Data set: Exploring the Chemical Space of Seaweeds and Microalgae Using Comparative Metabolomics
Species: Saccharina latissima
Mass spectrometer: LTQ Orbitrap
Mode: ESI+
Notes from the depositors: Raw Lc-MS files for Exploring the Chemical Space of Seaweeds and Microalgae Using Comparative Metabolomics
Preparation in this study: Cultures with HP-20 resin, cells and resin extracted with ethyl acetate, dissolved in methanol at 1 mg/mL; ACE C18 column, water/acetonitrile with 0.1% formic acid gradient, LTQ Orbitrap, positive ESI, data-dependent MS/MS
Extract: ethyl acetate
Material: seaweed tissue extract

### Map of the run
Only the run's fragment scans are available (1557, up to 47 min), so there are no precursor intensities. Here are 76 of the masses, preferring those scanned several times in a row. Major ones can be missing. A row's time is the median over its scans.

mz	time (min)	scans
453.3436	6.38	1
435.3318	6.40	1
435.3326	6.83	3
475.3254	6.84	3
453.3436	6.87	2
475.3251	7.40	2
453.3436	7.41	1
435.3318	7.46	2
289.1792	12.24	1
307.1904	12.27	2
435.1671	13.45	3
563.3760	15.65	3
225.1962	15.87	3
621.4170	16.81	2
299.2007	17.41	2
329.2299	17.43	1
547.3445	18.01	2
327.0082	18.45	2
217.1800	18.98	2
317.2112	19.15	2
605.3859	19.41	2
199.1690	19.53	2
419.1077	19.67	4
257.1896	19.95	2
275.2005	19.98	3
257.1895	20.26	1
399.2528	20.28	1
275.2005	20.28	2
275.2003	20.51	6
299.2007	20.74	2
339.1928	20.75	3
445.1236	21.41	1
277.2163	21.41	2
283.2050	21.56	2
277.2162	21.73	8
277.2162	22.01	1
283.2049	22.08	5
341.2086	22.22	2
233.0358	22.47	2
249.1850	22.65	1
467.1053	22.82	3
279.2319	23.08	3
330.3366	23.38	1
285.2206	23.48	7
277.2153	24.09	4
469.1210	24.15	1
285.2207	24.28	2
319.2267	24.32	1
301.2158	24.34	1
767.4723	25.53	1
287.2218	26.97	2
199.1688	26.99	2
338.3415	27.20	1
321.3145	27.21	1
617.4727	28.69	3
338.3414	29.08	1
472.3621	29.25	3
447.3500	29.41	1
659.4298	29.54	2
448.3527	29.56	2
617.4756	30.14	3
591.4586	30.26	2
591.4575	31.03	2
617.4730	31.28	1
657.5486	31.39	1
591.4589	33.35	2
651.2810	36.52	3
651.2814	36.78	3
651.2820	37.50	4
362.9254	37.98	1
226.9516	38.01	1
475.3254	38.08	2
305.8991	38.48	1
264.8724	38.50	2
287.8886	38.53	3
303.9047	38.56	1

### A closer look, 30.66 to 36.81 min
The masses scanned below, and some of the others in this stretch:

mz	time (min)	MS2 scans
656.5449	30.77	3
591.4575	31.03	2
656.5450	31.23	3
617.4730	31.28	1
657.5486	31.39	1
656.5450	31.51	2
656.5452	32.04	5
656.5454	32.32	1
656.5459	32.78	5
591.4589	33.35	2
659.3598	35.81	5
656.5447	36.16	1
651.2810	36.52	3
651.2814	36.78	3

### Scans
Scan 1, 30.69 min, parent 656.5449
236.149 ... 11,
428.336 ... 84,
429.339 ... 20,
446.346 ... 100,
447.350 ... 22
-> Ion formula C38H74NO7+; adduct and structure open.

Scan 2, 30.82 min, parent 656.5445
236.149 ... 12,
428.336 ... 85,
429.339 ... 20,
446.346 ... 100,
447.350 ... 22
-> Ion formula C38H74NO7+; adduct and structure open.

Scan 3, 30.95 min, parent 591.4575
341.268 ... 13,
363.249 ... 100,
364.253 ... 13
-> Tentative formulas, best first: C31H63N2O8+ 0.08.

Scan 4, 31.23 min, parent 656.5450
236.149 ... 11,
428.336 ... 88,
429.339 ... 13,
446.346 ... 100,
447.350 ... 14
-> Ion formula C38H74NO7+; adduct and structure open.

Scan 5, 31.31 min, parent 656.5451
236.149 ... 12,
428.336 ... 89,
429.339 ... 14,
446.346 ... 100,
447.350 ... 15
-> Ion formula C38H74NO7+; adduct and structure open.

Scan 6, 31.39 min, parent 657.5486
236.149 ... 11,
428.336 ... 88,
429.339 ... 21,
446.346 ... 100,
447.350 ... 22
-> Ion formula C38H74NO7+; adduct and structure open. What was isolated is the M+1 isotope of that ion.

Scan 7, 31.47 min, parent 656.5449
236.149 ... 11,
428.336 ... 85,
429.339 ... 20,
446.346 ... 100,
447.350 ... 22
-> Ion formula C38H74NO7+; adduct and structure open.

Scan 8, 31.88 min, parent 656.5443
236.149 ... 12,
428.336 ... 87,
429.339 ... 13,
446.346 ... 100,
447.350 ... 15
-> Ion formula C38H74NO7+; adduct and structure open.

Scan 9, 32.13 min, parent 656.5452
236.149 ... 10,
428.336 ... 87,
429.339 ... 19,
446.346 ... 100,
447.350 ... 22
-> Ion formula C38H74NO7+; adduct and structure open.

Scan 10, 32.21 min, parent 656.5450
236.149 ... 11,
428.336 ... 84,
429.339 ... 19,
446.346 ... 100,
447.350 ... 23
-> Ion formula C38H74NO7+; adduct and structure open.

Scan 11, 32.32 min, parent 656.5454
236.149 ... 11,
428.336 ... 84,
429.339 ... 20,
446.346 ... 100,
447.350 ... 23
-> Ion formula C38H74NO7+; adduct and structure open.

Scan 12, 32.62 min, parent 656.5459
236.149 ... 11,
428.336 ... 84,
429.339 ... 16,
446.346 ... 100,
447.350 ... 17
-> Ion formula C38H74NO7+; adduct and structure open.

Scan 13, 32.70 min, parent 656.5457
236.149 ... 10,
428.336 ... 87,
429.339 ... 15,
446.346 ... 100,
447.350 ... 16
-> Ion formula C38H74NO7+; adduct and structure open.

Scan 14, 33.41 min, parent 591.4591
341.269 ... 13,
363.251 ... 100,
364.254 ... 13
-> No confident match or formula.

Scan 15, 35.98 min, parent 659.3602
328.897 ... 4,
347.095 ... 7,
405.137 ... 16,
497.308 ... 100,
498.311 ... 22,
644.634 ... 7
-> Best ion formula, uncertain: C31H56NaO13+. This scan alone may not settle the call.
Assigned peaks:
  347.095 C12H20NaO10+
  405.137 C15H26NaO11+
  497.308 C25H46NaO8+

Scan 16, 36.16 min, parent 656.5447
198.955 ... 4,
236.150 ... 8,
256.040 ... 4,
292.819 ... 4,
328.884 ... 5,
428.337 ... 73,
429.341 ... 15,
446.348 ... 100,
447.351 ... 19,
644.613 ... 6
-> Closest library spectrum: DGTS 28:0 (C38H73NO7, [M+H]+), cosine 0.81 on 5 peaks; too weak to name it.

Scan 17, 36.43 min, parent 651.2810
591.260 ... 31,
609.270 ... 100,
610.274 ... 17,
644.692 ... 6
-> Precursor loses C2H2O to 609.270, C2H4O2 to 591.260.

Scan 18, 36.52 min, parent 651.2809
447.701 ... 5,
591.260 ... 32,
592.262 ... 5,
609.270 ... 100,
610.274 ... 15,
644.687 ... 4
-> Precursor loses C2H2O to 609.270, C2H4O2 to 591.260.

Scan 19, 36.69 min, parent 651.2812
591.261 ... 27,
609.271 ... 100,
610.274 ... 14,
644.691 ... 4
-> Precursor loses C2H2O to 609.271, C2H4O2 to 591.261.

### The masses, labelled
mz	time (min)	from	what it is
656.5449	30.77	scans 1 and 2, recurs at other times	probably C38H74NO7+ (perhaps background, or a peak's tail)
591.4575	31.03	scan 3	unknown
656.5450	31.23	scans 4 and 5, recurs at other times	probably C38H74NO7+ (perhaps background, or a peak's tail)
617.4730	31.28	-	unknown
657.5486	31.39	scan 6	perhaps an isotope peak of C38H74NO7+
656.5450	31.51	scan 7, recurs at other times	probably C38H74NO7+ (perhaps background, or a peak's tail)
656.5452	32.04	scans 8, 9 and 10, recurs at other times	probably C38H74NO7+ (perhaps background, or a peak's tail)
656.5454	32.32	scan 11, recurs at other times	probably C38H74NO7+ (perhaps background, or a peak's tail)
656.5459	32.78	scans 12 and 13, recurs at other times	probably C38H74NO7+ (perhaps background, or a peak's tail)
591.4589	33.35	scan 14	unknown
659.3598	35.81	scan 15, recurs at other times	tentatively C31H56NaO13+ (perhaps background, or a peak's tail)
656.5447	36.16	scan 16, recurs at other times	unknown (perhaps background, or a peak's tail)
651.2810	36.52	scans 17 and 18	unknown
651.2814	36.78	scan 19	unknown